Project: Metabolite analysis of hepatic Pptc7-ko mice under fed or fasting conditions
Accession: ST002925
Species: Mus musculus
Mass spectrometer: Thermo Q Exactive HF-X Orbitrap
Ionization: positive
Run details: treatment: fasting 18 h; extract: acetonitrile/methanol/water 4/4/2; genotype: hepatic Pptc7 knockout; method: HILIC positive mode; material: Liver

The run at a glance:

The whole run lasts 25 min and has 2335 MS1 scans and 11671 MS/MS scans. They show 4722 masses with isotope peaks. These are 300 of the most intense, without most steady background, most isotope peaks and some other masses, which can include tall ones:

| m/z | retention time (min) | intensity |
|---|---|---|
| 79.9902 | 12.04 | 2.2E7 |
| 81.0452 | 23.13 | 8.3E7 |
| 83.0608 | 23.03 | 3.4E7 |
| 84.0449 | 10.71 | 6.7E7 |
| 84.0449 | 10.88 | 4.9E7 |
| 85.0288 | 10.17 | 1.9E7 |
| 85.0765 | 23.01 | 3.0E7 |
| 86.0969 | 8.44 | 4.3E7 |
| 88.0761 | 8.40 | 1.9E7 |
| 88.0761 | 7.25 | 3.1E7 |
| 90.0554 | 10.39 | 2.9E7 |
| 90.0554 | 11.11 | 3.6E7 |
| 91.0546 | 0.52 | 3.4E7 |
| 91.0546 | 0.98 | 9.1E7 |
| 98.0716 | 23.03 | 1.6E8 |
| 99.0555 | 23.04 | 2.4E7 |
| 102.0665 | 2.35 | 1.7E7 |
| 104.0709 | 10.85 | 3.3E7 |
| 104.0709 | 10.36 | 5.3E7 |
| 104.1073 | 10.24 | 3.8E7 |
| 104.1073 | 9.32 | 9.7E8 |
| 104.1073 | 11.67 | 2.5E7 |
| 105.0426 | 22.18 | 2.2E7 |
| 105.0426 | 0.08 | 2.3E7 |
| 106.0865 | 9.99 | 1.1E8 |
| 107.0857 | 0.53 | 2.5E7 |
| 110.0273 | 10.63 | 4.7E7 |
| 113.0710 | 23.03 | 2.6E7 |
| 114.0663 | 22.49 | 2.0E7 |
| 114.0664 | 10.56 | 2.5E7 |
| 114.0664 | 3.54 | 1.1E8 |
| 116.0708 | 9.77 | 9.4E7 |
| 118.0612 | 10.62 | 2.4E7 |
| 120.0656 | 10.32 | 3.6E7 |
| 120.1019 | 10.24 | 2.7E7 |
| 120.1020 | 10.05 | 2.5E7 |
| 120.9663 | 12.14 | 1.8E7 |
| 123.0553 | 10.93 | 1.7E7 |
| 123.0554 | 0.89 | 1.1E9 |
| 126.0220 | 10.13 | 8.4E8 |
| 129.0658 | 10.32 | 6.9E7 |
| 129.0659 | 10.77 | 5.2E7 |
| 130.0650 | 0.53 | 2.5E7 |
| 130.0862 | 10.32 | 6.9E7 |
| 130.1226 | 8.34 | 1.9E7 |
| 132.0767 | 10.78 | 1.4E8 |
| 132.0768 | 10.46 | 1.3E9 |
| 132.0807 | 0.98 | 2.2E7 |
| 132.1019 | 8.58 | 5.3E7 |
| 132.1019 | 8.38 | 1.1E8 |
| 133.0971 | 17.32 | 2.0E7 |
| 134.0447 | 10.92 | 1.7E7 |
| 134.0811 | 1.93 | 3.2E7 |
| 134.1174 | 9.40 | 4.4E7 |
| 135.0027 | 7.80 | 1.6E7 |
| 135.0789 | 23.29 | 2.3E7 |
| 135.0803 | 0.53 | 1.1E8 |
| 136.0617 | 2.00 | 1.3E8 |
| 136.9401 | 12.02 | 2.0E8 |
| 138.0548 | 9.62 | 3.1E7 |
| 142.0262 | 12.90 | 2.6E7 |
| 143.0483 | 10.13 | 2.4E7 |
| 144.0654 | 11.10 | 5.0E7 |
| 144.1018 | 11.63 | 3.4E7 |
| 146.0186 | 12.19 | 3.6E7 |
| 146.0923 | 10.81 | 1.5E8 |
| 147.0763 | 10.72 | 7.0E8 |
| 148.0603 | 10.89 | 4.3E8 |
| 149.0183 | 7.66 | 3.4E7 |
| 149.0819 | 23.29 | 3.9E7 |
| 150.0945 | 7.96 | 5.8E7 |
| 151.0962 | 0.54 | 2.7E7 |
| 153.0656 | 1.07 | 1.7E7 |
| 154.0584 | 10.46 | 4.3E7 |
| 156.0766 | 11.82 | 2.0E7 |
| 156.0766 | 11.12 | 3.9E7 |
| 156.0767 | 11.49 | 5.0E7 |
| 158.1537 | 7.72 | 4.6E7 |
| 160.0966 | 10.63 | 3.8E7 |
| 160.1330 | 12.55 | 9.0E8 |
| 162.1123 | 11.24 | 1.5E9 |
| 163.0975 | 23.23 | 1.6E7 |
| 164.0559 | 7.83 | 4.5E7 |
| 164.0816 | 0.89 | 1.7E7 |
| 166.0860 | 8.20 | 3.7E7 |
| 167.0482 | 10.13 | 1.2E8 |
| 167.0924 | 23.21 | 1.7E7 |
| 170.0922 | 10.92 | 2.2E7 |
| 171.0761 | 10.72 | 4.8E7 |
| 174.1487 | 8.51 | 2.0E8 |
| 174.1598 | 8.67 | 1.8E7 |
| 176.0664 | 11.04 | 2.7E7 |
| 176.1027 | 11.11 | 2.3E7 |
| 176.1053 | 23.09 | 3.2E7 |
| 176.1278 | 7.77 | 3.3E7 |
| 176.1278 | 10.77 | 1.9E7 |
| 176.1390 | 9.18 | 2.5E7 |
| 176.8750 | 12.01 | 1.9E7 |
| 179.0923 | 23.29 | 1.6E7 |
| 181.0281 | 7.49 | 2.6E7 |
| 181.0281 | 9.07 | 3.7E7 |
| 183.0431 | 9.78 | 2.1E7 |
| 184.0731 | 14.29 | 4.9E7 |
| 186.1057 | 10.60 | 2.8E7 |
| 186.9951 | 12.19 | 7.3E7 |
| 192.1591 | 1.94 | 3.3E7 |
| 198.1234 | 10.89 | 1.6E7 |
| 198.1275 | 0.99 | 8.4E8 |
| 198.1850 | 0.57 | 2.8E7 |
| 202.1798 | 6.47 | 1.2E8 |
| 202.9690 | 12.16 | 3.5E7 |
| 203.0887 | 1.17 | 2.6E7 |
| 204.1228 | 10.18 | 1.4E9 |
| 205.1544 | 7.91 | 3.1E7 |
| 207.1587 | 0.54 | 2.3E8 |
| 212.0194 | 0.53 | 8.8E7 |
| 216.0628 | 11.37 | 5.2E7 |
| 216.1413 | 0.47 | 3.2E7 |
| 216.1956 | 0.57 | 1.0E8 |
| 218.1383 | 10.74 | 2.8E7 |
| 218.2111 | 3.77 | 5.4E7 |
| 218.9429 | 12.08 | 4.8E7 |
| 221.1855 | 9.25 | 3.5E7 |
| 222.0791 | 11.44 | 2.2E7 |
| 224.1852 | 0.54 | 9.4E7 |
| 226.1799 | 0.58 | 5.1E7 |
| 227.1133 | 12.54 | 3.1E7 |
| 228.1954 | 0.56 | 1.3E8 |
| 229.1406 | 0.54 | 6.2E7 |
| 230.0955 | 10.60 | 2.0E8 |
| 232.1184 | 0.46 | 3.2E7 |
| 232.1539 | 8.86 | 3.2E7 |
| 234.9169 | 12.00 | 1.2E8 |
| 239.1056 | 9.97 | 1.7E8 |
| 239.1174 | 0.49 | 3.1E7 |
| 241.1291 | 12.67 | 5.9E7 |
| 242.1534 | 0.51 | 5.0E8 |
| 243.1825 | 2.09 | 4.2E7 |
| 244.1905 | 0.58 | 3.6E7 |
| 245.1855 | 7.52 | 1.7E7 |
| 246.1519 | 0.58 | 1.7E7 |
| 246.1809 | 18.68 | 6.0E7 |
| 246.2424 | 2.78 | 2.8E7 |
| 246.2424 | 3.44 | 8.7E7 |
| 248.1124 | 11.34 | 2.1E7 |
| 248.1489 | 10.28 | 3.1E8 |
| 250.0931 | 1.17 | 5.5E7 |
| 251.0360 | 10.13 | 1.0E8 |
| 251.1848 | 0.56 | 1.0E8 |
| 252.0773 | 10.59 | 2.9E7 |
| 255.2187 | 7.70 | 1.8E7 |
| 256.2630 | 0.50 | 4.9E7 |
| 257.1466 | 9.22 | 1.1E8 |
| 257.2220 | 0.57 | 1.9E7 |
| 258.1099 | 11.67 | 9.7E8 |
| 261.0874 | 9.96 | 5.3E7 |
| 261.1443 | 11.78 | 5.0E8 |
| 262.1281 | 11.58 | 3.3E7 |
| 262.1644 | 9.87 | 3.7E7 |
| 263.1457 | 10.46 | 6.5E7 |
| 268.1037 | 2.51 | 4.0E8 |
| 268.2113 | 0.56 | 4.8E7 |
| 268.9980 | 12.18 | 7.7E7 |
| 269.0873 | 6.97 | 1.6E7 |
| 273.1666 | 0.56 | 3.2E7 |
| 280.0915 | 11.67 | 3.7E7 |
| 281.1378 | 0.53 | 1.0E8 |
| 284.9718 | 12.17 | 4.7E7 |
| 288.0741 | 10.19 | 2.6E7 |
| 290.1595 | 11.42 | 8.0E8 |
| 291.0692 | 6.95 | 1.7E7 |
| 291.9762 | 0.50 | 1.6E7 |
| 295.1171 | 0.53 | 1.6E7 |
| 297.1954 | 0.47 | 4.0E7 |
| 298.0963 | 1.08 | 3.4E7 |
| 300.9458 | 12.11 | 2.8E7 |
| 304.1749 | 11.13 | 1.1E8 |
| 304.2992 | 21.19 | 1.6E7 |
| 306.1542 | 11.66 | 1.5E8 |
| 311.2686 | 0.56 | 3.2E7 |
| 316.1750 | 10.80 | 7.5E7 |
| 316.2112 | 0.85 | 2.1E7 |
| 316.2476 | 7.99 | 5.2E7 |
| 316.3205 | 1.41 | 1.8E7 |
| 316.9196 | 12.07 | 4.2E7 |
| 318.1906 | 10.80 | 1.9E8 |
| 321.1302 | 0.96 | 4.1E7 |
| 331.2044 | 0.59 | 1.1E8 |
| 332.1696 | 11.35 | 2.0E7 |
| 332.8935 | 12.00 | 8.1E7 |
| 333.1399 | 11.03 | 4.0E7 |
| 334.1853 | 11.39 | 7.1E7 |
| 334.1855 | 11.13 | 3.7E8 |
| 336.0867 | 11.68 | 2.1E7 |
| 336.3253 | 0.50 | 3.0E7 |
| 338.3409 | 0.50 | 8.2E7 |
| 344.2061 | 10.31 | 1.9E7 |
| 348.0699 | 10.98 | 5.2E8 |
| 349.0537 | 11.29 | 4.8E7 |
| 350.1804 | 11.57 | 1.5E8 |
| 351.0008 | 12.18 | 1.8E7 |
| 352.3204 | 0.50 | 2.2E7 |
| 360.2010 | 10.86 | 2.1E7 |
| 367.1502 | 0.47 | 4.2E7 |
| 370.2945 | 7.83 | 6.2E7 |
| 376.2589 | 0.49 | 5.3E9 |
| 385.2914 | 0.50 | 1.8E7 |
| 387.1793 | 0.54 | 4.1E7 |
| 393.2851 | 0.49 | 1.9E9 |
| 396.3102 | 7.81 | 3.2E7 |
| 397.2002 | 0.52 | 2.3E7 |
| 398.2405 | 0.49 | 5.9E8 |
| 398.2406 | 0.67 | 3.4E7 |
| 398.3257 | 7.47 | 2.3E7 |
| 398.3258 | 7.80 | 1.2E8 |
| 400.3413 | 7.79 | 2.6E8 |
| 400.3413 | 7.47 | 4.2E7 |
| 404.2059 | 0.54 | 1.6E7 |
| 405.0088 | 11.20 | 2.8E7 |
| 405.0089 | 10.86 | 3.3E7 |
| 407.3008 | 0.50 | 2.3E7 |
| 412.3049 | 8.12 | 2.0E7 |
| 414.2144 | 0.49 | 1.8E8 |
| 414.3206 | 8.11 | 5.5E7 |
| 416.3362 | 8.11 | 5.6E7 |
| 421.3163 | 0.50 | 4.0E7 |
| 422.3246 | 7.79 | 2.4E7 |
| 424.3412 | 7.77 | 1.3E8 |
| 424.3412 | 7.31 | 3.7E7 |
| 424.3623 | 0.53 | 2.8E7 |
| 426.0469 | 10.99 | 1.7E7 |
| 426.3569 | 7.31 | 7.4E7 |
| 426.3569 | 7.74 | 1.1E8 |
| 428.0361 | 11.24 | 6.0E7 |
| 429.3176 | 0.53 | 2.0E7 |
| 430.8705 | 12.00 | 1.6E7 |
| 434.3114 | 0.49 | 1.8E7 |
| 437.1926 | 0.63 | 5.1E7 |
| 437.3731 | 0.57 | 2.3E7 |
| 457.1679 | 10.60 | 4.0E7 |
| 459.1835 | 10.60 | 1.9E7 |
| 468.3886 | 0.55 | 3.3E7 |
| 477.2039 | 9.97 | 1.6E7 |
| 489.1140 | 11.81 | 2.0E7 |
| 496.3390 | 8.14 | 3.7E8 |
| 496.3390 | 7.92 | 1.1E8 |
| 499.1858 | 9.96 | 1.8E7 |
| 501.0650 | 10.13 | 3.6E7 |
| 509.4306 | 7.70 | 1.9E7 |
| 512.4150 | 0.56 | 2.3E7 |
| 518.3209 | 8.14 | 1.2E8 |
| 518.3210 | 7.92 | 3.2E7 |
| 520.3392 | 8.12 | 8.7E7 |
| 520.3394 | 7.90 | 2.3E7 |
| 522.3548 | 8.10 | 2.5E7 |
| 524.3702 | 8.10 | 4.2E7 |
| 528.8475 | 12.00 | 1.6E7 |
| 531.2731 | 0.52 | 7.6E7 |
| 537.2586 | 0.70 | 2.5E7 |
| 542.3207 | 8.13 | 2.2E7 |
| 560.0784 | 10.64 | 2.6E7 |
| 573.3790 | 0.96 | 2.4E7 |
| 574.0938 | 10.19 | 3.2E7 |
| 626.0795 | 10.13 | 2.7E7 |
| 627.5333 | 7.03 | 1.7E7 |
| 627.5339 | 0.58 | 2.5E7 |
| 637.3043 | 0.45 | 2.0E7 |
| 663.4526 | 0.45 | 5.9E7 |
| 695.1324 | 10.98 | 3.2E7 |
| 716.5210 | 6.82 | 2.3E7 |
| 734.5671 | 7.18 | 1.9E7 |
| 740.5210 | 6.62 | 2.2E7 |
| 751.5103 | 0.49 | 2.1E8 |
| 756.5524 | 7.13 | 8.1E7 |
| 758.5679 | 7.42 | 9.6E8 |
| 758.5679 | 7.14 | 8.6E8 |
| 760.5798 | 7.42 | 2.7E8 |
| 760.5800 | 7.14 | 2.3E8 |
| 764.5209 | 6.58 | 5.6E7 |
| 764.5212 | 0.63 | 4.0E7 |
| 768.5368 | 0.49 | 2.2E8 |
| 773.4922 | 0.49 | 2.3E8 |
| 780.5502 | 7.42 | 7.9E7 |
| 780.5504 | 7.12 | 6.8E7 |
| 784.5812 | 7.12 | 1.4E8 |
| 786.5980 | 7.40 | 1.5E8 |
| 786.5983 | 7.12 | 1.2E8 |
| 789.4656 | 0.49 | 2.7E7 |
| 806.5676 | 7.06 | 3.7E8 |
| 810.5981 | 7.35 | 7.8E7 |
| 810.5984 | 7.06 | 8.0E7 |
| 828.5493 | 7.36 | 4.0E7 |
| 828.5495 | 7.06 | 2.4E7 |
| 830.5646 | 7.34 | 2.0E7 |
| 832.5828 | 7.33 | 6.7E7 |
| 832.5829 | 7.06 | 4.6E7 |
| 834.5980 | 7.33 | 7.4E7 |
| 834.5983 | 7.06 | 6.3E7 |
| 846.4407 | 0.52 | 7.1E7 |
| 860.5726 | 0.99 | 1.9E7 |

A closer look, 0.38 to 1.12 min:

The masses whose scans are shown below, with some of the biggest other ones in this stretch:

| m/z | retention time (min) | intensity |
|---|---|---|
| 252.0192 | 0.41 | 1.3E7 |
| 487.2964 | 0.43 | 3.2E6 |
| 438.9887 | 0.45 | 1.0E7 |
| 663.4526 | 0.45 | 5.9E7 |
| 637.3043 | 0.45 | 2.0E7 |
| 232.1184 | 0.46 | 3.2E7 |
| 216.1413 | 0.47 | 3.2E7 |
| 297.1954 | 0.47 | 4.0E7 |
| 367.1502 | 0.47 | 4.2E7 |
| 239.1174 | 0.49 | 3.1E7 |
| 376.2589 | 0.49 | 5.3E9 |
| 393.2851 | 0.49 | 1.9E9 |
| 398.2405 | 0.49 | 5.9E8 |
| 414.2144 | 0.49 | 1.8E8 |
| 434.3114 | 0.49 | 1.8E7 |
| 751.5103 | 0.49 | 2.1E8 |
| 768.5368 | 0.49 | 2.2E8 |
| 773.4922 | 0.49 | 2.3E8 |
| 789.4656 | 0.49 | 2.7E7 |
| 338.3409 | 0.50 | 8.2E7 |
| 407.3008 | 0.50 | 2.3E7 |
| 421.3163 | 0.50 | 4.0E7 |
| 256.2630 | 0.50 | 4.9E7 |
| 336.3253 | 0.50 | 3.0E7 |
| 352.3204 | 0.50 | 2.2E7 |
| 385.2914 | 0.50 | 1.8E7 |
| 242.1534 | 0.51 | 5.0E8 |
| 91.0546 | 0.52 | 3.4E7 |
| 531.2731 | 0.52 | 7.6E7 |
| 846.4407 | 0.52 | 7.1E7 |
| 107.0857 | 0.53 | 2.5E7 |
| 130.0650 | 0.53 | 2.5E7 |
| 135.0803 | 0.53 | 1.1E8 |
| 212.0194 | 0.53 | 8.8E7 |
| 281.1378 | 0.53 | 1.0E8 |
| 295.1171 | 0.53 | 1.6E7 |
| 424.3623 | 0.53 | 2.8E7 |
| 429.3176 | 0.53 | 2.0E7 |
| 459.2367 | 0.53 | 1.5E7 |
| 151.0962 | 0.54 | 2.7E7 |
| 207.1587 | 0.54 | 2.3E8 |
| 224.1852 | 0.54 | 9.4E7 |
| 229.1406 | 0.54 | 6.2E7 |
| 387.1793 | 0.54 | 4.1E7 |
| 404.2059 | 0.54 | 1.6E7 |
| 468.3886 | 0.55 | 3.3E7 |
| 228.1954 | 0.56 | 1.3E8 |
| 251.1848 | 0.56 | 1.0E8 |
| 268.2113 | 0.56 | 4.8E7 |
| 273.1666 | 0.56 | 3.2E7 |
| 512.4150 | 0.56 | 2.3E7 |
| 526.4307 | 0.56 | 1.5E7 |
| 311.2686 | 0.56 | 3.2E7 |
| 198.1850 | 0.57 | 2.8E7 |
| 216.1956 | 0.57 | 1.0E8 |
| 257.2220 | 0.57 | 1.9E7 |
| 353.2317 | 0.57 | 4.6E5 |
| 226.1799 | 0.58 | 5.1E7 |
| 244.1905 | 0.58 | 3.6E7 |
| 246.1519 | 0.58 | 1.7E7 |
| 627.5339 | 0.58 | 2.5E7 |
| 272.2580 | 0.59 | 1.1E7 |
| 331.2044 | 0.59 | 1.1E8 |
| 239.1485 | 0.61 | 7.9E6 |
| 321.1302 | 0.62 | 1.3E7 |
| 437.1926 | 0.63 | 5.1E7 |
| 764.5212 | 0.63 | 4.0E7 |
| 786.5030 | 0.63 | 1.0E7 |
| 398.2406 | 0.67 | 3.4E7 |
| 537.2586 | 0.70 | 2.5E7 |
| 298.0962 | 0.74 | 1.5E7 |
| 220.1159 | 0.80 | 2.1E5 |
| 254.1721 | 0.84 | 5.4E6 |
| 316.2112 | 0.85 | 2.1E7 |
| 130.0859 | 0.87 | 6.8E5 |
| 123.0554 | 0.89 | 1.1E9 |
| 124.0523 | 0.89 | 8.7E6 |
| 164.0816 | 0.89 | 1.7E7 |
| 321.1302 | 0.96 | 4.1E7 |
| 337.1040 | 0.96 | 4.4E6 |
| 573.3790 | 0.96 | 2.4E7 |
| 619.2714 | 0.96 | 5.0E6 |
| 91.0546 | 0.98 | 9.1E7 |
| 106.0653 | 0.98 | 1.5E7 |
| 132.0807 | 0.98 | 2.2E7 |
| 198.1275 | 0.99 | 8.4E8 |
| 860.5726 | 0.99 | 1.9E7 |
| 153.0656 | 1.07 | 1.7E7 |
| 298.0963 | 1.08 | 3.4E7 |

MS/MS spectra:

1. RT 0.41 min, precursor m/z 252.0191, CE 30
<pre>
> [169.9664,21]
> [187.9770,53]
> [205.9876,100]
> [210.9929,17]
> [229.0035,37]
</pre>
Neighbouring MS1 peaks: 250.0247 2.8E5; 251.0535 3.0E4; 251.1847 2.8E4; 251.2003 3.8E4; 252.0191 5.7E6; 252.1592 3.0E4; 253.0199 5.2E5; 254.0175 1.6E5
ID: Likely inorganic or metal-containing ion. Confidence 0.80.

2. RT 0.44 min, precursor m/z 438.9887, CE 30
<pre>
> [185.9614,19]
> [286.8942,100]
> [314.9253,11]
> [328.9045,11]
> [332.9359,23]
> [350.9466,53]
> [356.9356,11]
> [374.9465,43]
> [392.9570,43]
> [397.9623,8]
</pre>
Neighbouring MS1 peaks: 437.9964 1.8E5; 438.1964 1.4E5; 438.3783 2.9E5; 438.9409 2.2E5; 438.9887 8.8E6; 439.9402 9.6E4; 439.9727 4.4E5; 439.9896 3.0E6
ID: Likely inorganic or metal-containing ion. Confidence 0.65.

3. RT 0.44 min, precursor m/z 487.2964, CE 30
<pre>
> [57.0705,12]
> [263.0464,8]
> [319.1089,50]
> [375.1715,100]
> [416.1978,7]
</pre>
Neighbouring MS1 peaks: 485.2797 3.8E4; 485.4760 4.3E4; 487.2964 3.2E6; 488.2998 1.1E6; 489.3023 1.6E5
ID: Tentatively CC(C)(C)c1cc2c(c(C(C)(C)C)c1)OP(=O)(O)Oc1c(cc(C(C)(C)C)cc1C(C)(C)C)C2 (C29H43O4P, [M+H]+). Confidence 0.53.
Annotated peaks:
- m/z 57.0705 C4H9+
- m/z 263.0464 C13H12O4P+
- m/z 319.1089 C17H20O4P+
- m/z 375.1715 C21H28O4P+
Chance of each structure for C29H43O4P [M+H]+:
- CC(C)(C)c1cc2c(c(C(C)(C)C)c1)OP(=O)(O)Oc1c(cc(C(C)(C)C)cc1C(C)(C)C)C2 (0.53)
- CC(C)(C)c1ccc2c(C(C)(C)C)c1Cc1c(C(C)(C)C)ccc(c1C(C)(C)C)OP(=O)(O)O2 (0.04)
- COP1(=O)Oc2c(cc(C(C)(C)C)cc2C(C)(C)C)-c2cc(C(C)(C)C)cc(C(C)(C)C)c2O1 (0.04)
- CC(C)(C)c1cc2c(c(C(C)(C)C)c1)Cc1c(cc(C(C)(C)C)cc1C(C)(C)C)OP(=O)(O)O2 (0.04)
- none of these (0.35)

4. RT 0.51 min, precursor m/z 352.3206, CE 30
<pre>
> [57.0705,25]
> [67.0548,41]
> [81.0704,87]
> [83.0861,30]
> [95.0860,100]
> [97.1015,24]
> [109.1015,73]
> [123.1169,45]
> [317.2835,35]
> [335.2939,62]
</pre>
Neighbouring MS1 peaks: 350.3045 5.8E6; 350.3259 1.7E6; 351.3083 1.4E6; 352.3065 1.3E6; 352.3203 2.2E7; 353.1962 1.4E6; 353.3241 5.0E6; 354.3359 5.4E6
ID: Composition C22H42NO2+; not identified further. Confidence 1.00. Likely class: Fatty Acyls.
Annotated peaks:
- m/z 57.0705 C4H9+
- m/z 67.0548 C5H7+
- m/z 81.0704 C6H9+
- m/z 83.0861 C6H11+
- m/z 95.0860 C7H11+
- m/z 97.1015 C7H13+
- m/z 109.1015 C8H13+
- m/z 123.1169 C9H15+
- m/z 317.2835 C22H37O+
- m/z 335.2939 C22H39O2+

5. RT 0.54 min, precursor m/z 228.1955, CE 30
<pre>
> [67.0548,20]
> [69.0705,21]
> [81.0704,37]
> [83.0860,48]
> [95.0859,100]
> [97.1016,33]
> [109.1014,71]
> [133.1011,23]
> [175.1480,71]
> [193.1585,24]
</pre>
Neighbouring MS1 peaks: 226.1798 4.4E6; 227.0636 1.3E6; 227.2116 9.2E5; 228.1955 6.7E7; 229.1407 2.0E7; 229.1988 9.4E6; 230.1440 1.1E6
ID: Composition C13H26NO2+; not identified further. Confidence 1.00. Likely class: Fatty Acyls.
Annotated peaks:
- m/z 67.0548 C5H7+
- m/z 69.0705 C5H9+
- m/z 81.0704 C6H9+
- m/z 83.0860 C6H11+
- m/z 95.0859 C7H11+
- m/z 97.1016 C7H13+
- m/z 109.1014 C8H13+
- m/z 133.1011 C10H13+
- m/z 175.1480 C13H19+
- m/z 193.1585 C13H21O+

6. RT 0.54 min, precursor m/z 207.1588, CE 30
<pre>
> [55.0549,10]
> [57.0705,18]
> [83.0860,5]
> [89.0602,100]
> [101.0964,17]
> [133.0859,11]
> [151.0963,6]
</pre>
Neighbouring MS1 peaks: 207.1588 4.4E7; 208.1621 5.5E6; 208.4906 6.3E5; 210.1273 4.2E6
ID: Composition C10H23O4+; not identified further. Confidence 1.00. Likely class: Organooxygen compounds.
Annotated peaks:
- m/z 55.0549 C4H7+
- m/z 57.0705 C4H9+
- m/z 83.0860 C6H11+
- m/z 89.0602 C4H9O2+
- m/z 101.0964 C6H13O+
- m/z 133.0859 C6H13O3+
- m/z 151.0963 C6H15O4+

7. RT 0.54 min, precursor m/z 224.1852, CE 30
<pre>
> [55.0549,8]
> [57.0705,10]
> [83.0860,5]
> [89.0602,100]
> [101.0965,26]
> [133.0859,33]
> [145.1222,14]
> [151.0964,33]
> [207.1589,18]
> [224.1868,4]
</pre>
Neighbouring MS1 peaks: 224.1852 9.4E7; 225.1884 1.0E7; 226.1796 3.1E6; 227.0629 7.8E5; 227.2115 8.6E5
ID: Comes out with scan 6, and together they fit one molecule, C10H22O4, as [M+H]+ there and [M+NH4]+ here. C10H22O4, seen as [M+NH4]+; assigned to Triethylene glycol monobutyl ether, CCCCOCCOCCOCCO. Confidence 0.99. Likely class: Organooxygen compounds.
Annotated peaks:
- m/z 55.0549 C4H7+
- m/z 57.0705 C4H9+ from *CCCC
- m/z 83.0860 C6H11+
- m/z 89.0602 C4H9O2+ from *CCOCCO
- m/z 101.0965 C6H13O+ from *CCOCCCC
- m/z 145.1222 C8H17O2+ from *CCOCCOCCCC
- m/z 151.0964 C6H15O4+ from *OCCOCCOCCO
- m/z 207.1589 C10H23O4+
- m/z 224.1868 C10H26NO4+ precursor
Chance of each structure for C10H22O4 [M+NH4]+:
- Triethylene glycol monobutyl ether, CCCCOCCOCCOCCO (0.99)
- none of these (0.01)

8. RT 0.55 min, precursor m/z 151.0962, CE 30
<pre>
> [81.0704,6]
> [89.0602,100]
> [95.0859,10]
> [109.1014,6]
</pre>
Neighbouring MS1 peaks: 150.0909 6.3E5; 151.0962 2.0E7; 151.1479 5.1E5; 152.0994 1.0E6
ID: Comes out with scan 7, whose fragments include this mass, so it may be a piece broken off in the ion source. Without that clue: Composition C6H15O4+; not identified further. Confidence 1.00. Likely class: Organooxygen compounds. May be an in-source fragment.
Annotated peaks:
- m/z 89.0602 C4H9O2+

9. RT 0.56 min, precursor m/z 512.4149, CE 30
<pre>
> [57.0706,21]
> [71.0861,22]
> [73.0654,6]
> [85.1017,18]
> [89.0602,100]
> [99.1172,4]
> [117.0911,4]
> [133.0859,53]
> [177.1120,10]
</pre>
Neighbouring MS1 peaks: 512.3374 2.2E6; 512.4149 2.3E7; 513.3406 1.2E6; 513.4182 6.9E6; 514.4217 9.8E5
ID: [M+NH4]+ of C26H54O8; a weak lead is Dodecylheptaglycol, CCCCCCCCCCCCOCCOCCOCCOCCOCCOCCOCCO or something close to it. Confidence 0.53.
Annotated peaks:
- m/z 57.0706 C4H9+
- m/z 71.0861 C5H11+
- m/z 73.0654 C4H9O+
- m/z 85.1017 C6H13+
- m/z 89.0602 C4H9O2+
- m/z 99.1172 C7H15+
- m/z 117.0911 C6H13O2+
- m/z 133.0859 C6H13O3+
- m/z 177.1120 C8H17O4+

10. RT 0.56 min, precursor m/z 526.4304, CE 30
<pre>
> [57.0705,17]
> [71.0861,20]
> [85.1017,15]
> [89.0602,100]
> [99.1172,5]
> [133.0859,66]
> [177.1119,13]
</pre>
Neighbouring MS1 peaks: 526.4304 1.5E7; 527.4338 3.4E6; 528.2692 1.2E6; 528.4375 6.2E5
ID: [M+NH4]+ of C27H56O8; a weak lead is CCCCCCCCCCCCCOCCOCCOCCOCCOCCOCCOCCO or something close to it. Confidence 0.69. Likely class: Organooxygen compounds.
Annotated peaks:
- m/z 57.0705 C4H9+
- m/z 71.0861 C5H11+
- m/z 85.1017 C6H13+
- m/z 99.1172 C7H15+

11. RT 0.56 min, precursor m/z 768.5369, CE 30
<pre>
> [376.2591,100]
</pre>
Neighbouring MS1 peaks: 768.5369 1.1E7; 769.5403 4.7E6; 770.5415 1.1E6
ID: Likely CC(C)(C)C(=O)Nc1cc(NC(=O)C(C)(C)C)cc(NC(=O)C(C)(C)C)c1 (C21H33N3O3, [2M+NH4]+). Another ion of the same compound would help confirm this. Confidence 0.72.
Annotated peaks:
- m/z 376.2591 C21H34N3O3+

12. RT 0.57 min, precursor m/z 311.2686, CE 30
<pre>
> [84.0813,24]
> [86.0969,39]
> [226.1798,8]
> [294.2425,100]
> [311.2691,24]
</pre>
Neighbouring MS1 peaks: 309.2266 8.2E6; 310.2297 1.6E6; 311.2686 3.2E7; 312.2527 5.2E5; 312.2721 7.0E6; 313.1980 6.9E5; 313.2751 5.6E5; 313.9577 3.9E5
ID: Composition C18H35N2O2+; not identified further. Confidence 0.99.
Annotated peaks:
- m/z 84.0813 C5H10N+
- m/z 86.0969 C5H12N+
- m/z 226.1798 C13H24NO2+
- m/z 294.2425 C18H32NO2+
- m/z 311.2691 C18H35N2O2+ precursor
Chance of each structure for C18H34N2O2 [M+H]+:
- 13-oxo-13-piperidin-1-yltridecanamide, NC(=O)CCCCCCCCCCCC(=O)N1CCCCC1 (0.18)
- O=C1CCCCCCCCCCCC(=O)NCCCCCN1 (in silico) (0.05)
- none of these (0.77)

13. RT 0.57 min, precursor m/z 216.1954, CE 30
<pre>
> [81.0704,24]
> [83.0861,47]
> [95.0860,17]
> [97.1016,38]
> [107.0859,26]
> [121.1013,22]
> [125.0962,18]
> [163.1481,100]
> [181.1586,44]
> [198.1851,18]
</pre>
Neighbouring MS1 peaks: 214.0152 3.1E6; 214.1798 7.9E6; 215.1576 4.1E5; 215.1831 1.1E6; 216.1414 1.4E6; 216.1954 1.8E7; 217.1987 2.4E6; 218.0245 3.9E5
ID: Composition C12H26NO2+; not identified further. Confidence 1.00.
Annotated peaks:
- m/z 81.0704 C6H9+
- m/z 83.0861 C6H11+
- m/z 95.0860 C7H11+
- m/z 97.1016 C7H13+
- m/z 107.0859 C8H11+
- m/z 121.1013 C9H13+
- m/z 163.1481 C12H19+
- m/z 181.1586 C12H21O+
- m/z 198.1851 C12H24NO+

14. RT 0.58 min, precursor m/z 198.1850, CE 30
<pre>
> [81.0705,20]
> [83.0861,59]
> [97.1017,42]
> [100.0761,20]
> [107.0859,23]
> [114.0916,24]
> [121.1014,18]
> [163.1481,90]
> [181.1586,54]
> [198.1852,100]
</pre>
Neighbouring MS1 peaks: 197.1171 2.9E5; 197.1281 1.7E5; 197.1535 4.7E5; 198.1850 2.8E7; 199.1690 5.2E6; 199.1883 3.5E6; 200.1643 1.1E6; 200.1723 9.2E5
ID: Elutes with scan 13, whose fragments include this mass, so it may be a piece formed before the scan. Without that clue: Composition C12H24NO+; not identified further. Confidence 1.00.
Annotated peaks:
- m/z 81.0705 C6H9+
- m/z 83.0861 C6H11+
- m/z 97.1017 C7H13+
- m/z 100.0761 C5H10NO+
- m/z 107.0859 C8H11+
- m/z 114.0916 C6H12NO+
- m/z 121.1014 C9H13+
- m/z 163.1481 C12H19+
- m/z 181.1586 C12H21O+
- m/z 198.1852 C12H24NO+ precursor

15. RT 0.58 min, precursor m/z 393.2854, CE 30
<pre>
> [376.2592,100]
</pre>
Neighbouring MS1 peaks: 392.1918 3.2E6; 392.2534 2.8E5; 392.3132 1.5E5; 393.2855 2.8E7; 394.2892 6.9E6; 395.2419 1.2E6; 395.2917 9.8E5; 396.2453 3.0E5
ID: Appears at about the same time as scan 11, and together they fit one molecule, C21H33N3O3, as [2M+NH4]+ there and [M+NH4]+ here. Tentatively CC(C)(C)C(=O)Nc1cc(NC(=O)C(C)(C)C)cc(NC(=O)C(C)(C)C)c1 (C21H33N3O3, [M+NH4]+). Another ion of the same compound would help confirm this. Confidence 0.68.
Annotated peaks:
- m/z 376.2592 C21H34N3O3+

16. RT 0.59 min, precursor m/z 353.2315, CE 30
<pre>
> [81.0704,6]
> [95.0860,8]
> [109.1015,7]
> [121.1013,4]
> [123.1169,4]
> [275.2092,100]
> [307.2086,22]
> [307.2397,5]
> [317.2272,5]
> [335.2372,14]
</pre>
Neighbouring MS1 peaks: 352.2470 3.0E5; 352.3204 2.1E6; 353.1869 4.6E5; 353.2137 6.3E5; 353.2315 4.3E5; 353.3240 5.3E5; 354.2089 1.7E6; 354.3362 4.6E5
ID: Ion formula probably C20H33O5+. The call may need more than this one scan. Much of the strong signal is not assigned to this ion. The spectrum may be mixed.

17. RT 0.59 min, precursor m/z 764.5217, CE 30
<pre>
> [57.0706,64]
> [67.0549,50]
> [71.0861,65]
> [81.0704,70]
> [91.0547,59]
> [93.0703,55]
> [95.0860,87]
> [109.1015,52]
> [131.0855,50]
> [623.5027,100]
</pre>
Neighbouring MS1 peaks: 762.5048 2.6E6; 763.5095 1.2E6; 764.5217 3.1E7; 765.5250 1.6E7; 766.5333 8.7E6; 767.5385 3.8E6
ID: Fragments are those of a phosphatidylethanolamine. Mass fits PE 38:6, C43H74NO8P, as [M+H]+.
Annotated peaks:
- m/z 57.0706 C4H9+
- m/z 67.0549 C5H7+
- m/z 71.0861 C5H11+
- m/z 81.0704 C6H9+
- m/z 91.0547 C7H7+
- m/z 93.0703 C7H9+
- m/z 95.0860 C7H11+
- m/z 109.1015 C8H13+
- m/z 131.0855 C10H11+
- m/z 623.5027 C41H67O4+

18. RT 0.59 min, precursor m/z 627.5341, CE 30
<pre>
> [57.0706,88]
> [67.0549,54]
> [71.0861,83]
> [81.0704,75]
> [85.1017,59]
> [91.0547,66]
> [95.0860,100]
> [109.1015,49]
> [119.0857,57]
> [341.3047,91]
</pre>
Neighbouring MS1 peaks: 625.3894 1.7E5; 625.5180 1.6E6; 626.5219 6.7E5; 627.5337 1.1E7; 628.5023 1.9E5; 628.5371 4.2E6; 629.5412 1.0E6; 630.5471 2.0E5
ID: Ion formula probably C41H71O4+. Confidence 0.51.
Annotated peaks:
- m/z 57.0706 C4H9+
- m/z 67.0549 C5H7+
- m/z 71.0861 C5H11+
- m/z 81.0704 C6H9+
- m/z 85.1017 C6H13+
- m/z 91.0547 C7H7+
- m/z 95.0860 C7H11+
- m/z 109.1015 C8H13+
- m/z 119.0857 C9H11+
- m/z 341.3047 C21H41O3+

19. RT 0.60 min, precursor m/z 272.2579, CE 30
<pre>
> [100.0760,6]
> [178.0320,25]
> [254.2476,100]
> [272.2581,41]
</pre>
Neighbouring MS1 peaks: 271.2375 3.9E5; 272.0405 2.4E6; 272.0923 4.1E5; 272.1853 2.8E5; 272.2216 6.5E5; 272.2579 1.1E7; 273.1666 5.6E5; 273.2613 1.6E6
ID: Likely formula C16H33NO2 ([M+H]+, ion C16H34NO2+). Confidence 0.78.
Annotated peaks:
- m/z 100.0760 C5H10NO+
- m/z 254.2476 C16H32NO+
- m/z 272.2581 C16H34NO2+ precursor
Chance of each structure for C16H33NO2 [M+H]+:
- CCCCCCCCCCCCN1CCOC(O)C1 (in silico) (0.11)
- none of these (0.89)

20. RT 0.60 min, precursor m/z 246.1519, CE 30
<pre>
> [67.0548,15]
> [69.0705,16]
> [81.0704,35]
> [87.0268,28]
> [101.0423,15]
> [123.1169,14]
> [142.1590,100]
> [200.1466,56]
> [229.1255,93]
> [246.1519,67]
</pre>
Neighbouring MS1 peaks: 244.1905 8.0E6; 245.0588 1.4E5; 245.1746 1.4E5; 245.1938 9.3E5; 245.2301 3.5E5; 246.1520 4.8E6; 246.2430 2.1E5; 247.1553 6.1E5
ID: Likely 2-octyl-1,3-thiazolidine-4-carboxylic acid, CCCCCCCCC1NC(C(=O)O)CS1 (C12H23NO2S, [M+H]+). Confidence 0.70.
Annotated peaks:
- m/z 67.0548 C5H7+
- m/z 69.0705 C5H9+
- m/z 81.0704 C6H9+
- m/z 87.0268 C4H7S+
- m/z 101.0423 C5H9S+
- m/z 123.1169 C9H15+
- m/z 142.1590 C9H20N+
- m/z 200.1466 C11H22NS+
- m/z 229.1255 C12H21O2S+
- m/z 246.1519 C12H24NO2S+ precursor
Chance of each structure for C12H23NO2S [M+H]+:
- 2-octyl-1,3-thiazolidine-4-carboxylic acid, CCCCCCCCC1NC(C(=O)O)CS1 (0.70)
- none of these (0.30)

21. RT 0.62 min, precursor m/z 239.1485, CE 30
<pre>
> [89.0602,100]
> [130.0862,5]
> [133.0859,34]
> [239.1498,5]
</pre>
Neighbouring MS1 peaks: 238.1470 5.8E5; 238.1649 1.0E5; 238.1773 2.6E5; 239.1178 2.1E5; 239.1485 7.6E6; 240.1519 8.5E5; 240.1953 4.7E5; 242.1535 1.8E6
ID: Likely pentaethylene glycol, OCCOCCOCCOCCOCCO (C10H22O6, [M+H]+). Confidence 0.90. Likely class: Organooxygen compounds.
Annotated peaks:
- m/z 89.0602 C4H9O2+ from *CCOCCO
- m/z 133.0859 C6H13O3+ from *CCOCCOCCO
- m/z 239.1498 C10H23O6+ precursor
Chance of each structure for C10H22O6 [M+H]+:
- pentaethylene glycol, OCCOCCOCCOCCOCCO (0.90)
- none of these (0.10)

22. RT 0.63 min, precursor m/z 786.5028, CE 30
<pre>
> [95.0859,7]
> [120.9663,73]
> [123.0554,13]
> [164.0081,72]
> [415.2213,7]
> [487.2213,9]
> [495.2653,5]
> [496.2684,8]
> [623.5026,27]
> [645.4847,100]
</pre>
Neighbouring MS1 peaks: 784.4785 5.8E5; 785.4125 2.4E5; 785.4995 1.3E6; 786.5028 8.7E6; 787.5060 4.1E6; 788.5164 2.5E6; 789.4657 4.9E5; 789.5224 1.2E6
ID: Comes out with scan 17, and together they fit one molecule, C43H74NO8P, as [M+H]+ there and [M+Na]+ here. Lipid PE 38:6 (C43H74NO8P, [M+Na]+); chains and positions are not fixed. Confidence 0.92.
Annotated peaks:
- m/z 95.0859 C7H11+
- m/z 164.0081 C2H8NNaO4P+
- m/z 415.2213 C19H37NaO6P+
- m/z 487.2213 C25H37NaO6P+
- m/z 495.2653 C28H41NaO4P+
- m/z 645.4847 C41H66NaO4+

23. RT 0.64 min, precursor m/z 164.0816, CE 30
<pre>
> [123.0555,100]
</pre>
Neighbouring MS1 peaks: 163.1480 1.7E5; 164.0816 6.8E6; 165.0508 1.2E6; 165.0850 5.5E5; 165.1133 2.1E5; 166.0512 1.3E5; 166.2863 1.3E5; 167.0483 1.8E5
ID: Composition C8H10N3O+; not identified further. Confidence 0.98.
Annotated peaks:
- m/z 123.0555 C6H7N2O+

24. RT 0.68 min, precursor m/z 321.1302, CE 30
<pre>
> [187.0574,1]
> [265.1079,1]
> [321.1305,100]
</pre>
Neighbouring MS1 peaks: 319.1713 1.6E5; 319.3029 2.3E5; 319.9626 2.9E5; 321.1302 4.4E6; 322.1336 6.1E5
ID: Composition C15H22NaO6+; not identified further. Confidence 0.95.
Annotated peaks:
- m/z 187.0574 C6H12NaO5+
- m/z 265.1079 C14H17O5+
- m/z 321.1305 C15H22NaO6+ precursor

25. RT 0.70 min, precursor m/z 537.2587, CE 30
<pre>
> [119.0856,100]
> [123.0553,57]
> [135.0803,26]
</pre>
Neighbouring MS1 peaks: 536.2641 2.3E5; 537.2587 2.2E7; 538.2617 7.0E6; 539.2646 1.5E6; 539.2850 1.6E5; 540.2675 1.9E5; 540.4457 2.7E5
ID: Ranked ion formulas (unconfirmed): C30H37N2O7+, score 0.83. Top candidate: [M+H]+ of C30H36N2O7. Assuming C30H37N2O7+: assigned product ions: 135.0803 C9H11O+, 123.0553 C6H7N2O+, 119.0856 C9H11+.

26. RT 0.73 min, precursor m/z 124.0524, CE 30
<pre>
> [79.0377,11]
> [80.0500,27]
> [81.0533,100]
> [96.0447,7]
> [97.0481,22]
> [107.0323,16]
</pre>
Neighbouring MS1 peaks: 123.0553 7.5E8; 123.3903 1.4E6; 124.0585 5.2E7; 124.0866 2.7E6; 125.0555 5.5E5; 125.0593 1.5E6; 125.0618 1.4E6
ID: Fragments with one fitting formula: 96.0447 C5H6NO+, 80.0500 C5H6N+. The spectrum may be mixed.

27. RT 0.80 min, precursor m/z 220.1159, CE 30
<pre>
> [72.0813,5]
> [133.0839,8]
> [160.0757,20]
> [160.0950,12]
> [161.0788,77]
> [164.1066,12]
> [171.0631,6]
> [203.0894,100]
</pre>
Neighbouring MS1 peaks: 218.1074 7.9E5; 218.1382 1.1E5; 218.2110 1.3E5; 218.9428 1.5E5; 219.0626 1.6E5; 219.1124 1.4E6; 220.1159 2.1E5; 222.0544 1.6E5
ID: Precursor loses NH3 to 203.0894, C2H4O2 to 160.0950.

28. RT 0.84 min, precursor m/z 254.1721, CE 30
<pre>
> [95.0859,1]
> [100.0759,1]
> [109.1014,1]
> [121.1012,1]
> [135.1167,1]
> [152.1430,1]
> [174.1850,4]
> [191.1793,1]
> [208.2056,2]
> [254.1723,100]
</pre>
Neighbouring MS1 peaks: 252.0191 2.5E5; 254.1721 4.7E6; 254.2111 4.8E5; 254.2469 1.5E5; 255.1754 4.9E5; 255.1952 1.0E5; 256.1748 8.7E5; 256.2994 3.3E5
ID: Fragments with one fitting formula: 174.1850 C10H24NO+, 100.0759 C5H10NO+.

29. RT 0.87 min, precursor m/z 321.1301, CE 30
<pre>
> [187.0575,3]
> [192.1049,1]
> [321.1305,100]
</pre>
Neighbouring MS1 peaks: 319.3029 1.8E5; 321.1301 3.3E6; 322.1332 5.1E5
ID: Ion formula probably C12H26KO7+. Another ion of the same compound would help confirm this.

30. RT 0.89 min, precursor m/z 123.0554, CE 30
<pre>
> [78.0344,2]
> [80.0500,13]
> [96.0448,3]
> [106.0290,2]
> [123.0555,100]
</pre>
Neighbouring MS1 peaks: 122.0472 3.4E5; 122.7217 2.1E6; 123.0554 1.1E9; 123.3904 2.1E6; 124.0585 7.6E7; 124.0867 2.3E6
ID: Likely Nicotinamide, NC(=O)c1cccnc1 or a close isomer (C6H6N2O, [M+H]+). Confidence 0.73. Likely class: Pyridines and derivatives.
Annotated peaks:
- m/z 78.0344 C5H4N+
- m/z 80.0500 C5H6N+
- m/z 96.0448 C5H6NO+
- m/z 106.0290 C6H4NO+
- m/z 123.0555 C6H7N2O+ precursor
Chance of each structure for C6H6N2O [M+H]+:
- Nicotinamide, NC(=O)c1cccnc1 (0.45)
- none of these (0.55)

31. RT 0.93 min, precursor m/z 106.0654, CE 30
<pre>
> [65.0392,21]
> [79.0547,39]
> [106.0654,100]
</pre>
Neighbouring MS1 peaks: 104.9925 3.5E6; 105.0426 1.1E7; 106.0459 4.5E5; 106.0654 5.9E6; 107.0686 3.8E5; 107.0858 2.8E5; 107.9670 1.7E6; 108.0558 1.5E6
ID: Ion formula probably C7H8N+. Confidence 0.74.
Annotated peaks:
- m/z 65.0392 C5H5+
- m/z 79.0547 C6H7+
- m/z 106.0654 C7H8N+ precursor

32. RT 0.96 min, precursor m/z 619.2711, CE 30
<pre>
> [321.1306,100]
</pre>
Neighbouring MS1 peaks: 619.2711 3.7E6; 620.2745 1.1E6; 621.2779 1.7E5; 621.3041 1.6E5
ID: Ion formula probably C30H44NaO12+. A better scan would help confirm this. Confidence 0.86.
Annotated peaks:
- m/z 321.1306 C15H22NaO6+

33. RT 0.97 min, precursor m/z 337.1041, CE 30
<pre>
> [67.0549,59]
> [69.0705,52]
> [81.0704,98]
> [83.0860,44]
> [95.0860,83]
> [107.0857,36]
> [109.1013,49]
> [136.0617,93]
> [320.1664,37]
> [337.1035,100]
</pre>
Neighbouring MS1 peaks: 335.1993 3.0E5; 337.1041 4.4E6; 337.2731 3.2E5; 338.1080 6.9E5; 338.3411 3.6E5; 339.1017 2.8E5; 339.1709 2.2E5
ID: Likely formula C18H18O5 ([M+Na]+, ion C18H18NaO5+). Confidence 0.74.
Annotated peaks:
- m/z 67.0549 C5H7+
- m/z 69.0705 C5H9+
- m/z 81.0704 C6H9+
- m/z 83.0860 C6H11+
- m/z 95.0860 C7H11+
- m/z 107.0857 C8H11+
- m/z 109.1013 C8H13+
- m/z 337.1035 C18H18NaO5+ precursor

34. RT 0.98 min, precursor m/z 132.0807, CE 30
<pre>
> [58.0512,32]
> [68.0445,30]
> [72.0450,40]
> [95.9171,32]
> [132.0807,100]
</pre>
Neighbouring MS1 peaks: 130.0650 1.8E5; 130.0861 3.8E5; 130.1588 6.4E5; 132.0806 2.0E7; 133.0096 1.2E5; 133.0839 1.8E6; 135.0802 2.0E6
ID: Ion formula probably C9H10N+. A better scan would help confirm this. Much of the strong signal is not assigned to this ion.

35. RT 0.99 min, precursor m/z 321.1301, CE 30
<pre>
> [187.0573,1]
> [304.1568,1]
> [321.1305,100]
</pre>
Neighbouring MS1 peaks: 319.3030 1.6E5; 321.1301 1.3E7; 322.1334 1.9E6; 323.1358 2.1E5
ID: Ion formula probably C12H26KO7+. Another ion of the same compound would help confirm this.

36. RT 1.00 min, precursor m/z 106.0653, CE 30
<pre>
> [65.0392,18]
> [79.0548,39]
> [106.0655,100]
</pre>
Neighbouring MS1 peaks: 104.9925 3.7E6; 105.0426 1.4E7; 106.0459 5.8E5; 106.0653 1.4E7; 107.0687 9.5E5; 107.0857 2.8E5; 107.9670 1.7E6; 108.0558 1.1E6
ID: Ion formula probably C7H8N+. Confidence 0.74.
Annotated peaks:
- m/z 65.0392 C5H5+
- m/z 79.0548 C6H7+
- m/z 106.0655 C7H8N+ precursor

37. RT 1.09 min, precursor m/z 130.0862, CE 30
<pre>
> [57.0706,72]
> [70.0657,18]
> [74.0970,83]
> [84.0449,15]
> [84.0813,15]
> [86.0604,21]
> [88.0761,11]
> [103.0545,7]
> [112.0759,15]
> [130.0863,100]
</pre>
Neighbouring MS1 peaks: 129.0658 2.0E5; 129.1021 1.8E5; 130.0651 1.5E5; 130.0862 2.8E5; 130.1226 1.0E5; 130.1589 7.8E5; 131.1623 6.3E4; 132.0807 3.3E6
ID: Likely formula C6H11NO2 ([M+H]+, ion C6H12NO2+). Confidence 0.90. The spectrum may be mixed.
Annotated peaks:
- m/z 57.0706 C4H9+
- m/z 70.0657 C4H8N+
- m/z 74.0970 C4H12N+
- m/z 84.0449 C4H6NO+
- m/z 84.0813 C5H10N+
- m/z 86.0604 C4H8NO+
- m/z 88.0761 C4H10NO+
- m/z 112.0759 C6H10NO+
- m/z 130.0863 C6H12NO2+ precursor
Chance of each structure for C6H11NO2 [M+H]+:
- Pipecolic acid, O=C(O)C1CCCCN1 (0.18)
- N-(2-methylpropyl)-2-oxoacetamide, CC(C)CNC(=O)C=O (0.04)
- none of these (0.78)

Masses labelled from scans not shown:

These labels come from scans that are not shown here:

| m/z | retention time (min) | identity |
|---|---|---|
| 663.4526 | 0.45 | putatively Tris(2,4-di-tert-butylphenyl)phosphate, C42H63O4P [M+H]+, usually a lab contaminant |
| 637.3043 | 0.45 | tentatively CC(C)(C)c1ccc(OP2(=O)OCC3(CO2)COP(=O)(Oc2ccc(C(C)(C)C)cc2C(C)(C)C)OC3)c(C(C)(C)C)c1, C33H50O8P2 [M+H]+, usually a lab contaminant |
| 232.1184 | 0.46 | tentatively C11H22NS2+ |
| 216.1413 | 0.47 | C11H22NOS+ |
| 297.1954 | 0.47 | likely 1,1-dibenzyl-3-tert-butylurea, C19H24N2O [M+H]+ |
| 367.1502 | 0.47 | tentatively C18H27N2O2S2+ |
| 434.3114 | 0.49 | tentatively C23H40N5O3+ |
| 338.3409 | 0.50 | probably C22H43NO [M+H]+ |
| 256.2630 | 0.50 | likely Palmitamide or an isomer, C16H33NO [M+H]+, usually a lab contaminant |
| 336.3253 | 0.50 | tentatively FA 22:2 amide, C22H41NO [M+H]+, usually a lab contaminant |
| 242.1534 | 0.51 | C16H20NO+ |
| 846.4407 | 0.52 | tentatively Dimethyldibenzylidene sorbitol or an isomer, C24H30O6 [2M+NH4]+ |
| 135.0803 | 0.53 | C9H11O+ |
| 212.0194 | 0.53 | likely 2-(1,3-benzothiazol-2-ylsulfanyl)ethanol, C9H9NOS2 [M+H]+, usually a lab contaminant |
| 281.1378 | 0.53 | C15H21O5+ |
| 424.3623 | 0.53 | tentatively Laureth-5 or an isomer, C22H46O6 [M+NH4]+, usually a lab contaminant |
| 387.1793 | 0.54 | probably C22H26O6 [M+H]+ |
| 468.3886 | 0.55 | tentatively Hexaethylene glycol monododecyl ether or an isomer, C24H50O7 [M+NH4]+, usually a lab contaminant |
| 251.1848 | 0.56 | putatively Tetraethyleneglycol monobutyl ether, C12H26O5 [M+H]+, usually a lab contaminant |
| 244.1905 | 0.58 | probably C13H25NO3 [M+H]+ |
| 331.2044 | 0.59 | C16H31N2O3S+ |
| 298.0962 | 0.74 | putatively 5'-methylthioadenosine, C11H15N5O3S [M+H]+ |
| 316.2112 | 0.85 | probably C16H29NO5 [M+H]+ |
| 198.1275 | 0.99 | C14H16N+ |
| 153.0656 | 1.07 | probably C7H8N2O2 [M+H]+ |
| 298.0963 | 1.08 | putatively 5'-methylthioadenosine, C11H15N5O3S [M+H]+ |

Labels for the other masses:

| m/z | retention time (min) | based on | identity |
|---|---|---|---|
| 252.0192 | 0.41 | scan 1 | probably an inorganic or metal-containing ion |
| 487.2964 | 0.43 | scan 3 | tentatively CC(C)(C)c1cc2c(c(C(C)(C)C)c1)OP(=O)(O)Oc1c(cc(C(C)(C)C)cc1C(C)(C)C)C2, C29H43O4P [M+H]+, usually a lab contaminant |
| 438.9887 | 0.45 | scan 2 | probably an inorganic or metal-containing ion |
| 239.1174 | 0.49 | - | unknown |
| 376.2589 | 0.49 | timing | probably [M+H]+ of the molecule that gives 768.5368 (C21H33N3O3), usually a lab contaminant |
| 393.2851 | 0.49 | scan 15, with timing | probably [M+NH4]+ of the molecule that gives 768.5368 (C21H33N3O3), usually a lab contaminant |
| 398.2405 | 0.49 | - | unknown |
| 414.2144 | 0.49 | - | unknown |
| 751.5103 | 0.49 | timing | probably [2M+H]+ of the molecule that gives 768.5368 (C21H33N3O3), usually a lab contaminant |
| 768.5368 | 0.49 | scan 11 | likely CC(C)(C)C(=O)Nc1cc(NC(=O)C(C)(C)C)cc(NC(=O)C(C)(C)C)c1, C21H33N3O3 [2M+NH4]+, usually a lab contaminant |
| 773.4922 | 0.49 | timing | probably [2M+Na]+ of the molecule that gives 768.5368 (C21H33N3O3), usually a lab contaminant |
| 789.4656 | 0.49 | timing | probably [2M+K]+ of the molecule that gives 768.5368 (C21H33N3O3), usually a lab contaminant |
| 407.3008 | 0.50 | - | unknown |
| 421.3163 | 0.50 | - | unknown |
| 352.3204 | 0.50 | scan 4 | C22H42NO2+ |
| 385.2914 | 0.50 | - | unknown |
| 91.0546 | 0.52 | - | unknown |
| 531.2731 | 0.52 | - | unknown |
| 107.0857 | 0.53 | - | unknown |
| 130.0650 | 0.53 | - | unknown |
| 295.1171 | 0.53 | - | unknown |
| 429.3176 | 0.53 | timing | probably [M+Na]+ of the molecule that gives 424.3623 (tentatively Laureth-5 or an isomer), usually a lab contaminant |
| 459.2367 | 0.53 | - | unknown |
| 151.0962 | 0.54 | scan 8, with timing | C6H15O4+, probably an in-source fragment of the molecule that gives 224.1852 (Triethylene glycol monobutyl ether), usually a lab contaminant |
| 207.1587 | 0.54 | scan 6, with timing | probably [M+H]+ of the molecule that gives 224.1852 (Triethylene glycol monobutyl ether), usually a lab contaminant |
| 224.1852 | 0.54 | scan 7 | Triethylene glycol monobutyl ether, C10H22O4 [M+NH4]+, usually a lab contaminant |
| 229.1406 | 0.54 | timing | probably [M+Na]+ of the molecule that gives 224.1852 (Triethylene glycol monobutyl ether), usually a lab contaminant |
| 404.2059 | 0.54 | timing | probably [M+NH4]+ of the molecule that gives 387.1793 (C22H26O6) |
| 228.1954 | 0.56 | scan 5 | C13H26NO2+ |
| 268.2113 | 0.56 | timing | probably [M+NH4]+ of the molecule that gives 251.1848 (putatively Tetraethyleneglycol monobutyl ether), usually a lab contaminant |
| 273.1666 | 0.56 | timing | probably [M+Na]+ of the molecule that gives 251.1848 (putatively Tetraethyleneglycol monobutyl ether), usually a lab contaminant |
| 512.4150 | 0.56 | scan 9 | tentatively Dodecylheptaglycol or an isomer, C26H54O8 [M+NH4]+, usually a lab contaminant |
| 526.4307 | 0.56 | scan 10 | tentatively CCCCCCCCCCCCCOCCOCCOCCOCCOCCOCCOCCO or an isomer, C27H56O8 [M+NH4]+, usually a lab contaminant |
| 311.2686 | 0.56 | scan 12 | C18H35N2O2+ |
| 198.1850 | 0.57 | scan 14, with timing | C12H24NO+, probably an in-source fragment of the molecule that gives 216.1956 (C12H26NO2+) |
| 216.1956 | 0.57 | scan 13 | C12H26NO2+ |
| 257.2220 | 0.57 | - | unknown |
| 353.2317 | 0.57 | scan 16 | tentatively C20H33O5+ (the spectrum may be mixed) |
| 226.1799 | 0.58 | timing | probably [M+H-H2O]+ of the molecule that gives 244.1905 (C13H25NO3) |
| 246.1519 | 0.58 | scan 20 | likely 2-octyl-1,3-thiazolidine-4-carboxylic acid, C12H23NO2S [M+H]+ |
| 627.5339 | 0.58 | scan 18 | tentatively C41H71O4+ |
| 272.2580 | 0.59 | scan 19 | probably C16H33NO2 [M+H]+ |
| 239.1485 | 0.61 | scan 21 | likely pentaethylene glycol, C10H22O6 [M+H]+, usually a lab contaminant |
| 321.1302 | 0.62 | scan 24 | C15H22NaO6+ |
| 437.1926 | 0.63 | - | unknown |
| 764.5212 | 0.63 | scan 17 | PE 38:6, C43H74NO8P [M+H]+ |
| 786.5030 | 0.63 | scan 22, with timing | probably [M+Na]+ of the molecule that gives 764.5212 (PE 38:6) |
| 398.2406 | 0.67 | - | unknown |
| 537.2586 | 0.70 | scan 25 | unknown |
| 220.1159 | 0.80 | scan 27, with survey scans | probably an isotope peak of 219.1125 |
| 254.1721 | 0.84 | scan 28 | unknown |
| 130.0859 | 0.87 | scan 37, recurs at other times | probably C6H11NO2 [M+H]+ (the spectrum may be mixed) (perhaps background, or a peak's tail) |
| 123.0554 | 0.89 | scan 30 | likely Nicotinamide or an isomer, C6H6N2O [M+H]+ |
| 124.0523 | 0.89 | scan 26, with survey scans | probably an isotope peak of 123.0554 |
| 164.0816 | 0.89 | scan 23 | C8H10N3O+ |
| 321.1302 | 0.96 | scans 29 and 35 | tentatively C12H26KO7+ |
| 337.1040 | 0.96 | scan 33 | probably C18H18O5 [M+Na]+ |
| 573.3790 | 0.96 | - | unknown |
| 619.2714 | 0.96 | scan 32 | tentatively C30H44NaO12+ |
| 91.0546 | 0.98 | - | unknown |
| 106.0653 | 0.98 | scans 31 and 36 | tentatively C7H8N+ |
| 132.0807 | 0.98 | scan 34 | tentatively C9H10N+ (the spectrum may be mixed) |
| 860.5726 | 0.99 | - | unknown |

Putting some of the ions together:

- At 0.49 min, 6 masses probably come from one molecule, likely CC(C)(C)C(=O)Nc1cc(NC(=O)C(C)(C)C)cc(NC(=O)C(C)(C)C)c1 (C21H33N3O3), usually a lab contaminant: 768.5368 [2M+NH4]+, 376.2589 [M+H]+, 393.2851 [M+NH4]+, 751.5103 [2M+H]+, 773.4922 [2M+Na]+ and 789.4656 [2M+K]+.
- At 0.53 min, 2 masses probably come from one molecule, tentatively Laureth-5 or an isomer (C22H46O6), usually a lab contaminant: 424.3623 [M+NH4]+ and 429.3176 [M+Na]+.
- At 0.54 min, 4 masses probably come from one molecule, Triethylene glycol monobutyl ether (C10H22O4), usually a lab contaminant: 224.1852 [M+NH4]+, 207.1587 [M+H]+, 229.1406 [M+Na]+ and 151.0962 fragment.
- At 0.54 min, 2 masses probably come from one molecule, C22H26O6: 387.1793 [M+H]+ and 404.2059 [M+NH4]+.
- At 0.56 min, 3 masses probably come from one molecule, putatively Tetraethyleneglycol monobutyl ether (C12H26O5), usually a lab contaminant: 251.1848 [M+H]+, 273.1666 [M+Na]+ and 268.2113 [M+NH4]+.
- At 0.58 min, 2 masses probably come from one molecule, C13H25NO3: 244.1905 [M+H]+ and 226.1799 [M+H-H2O]+.
- At 0.63 min, 2 masses probably come from one molecule, PE 38:6 (C43H74NO8P): 764.5212 [M+H]+ and 786.5030 [M+Na]+.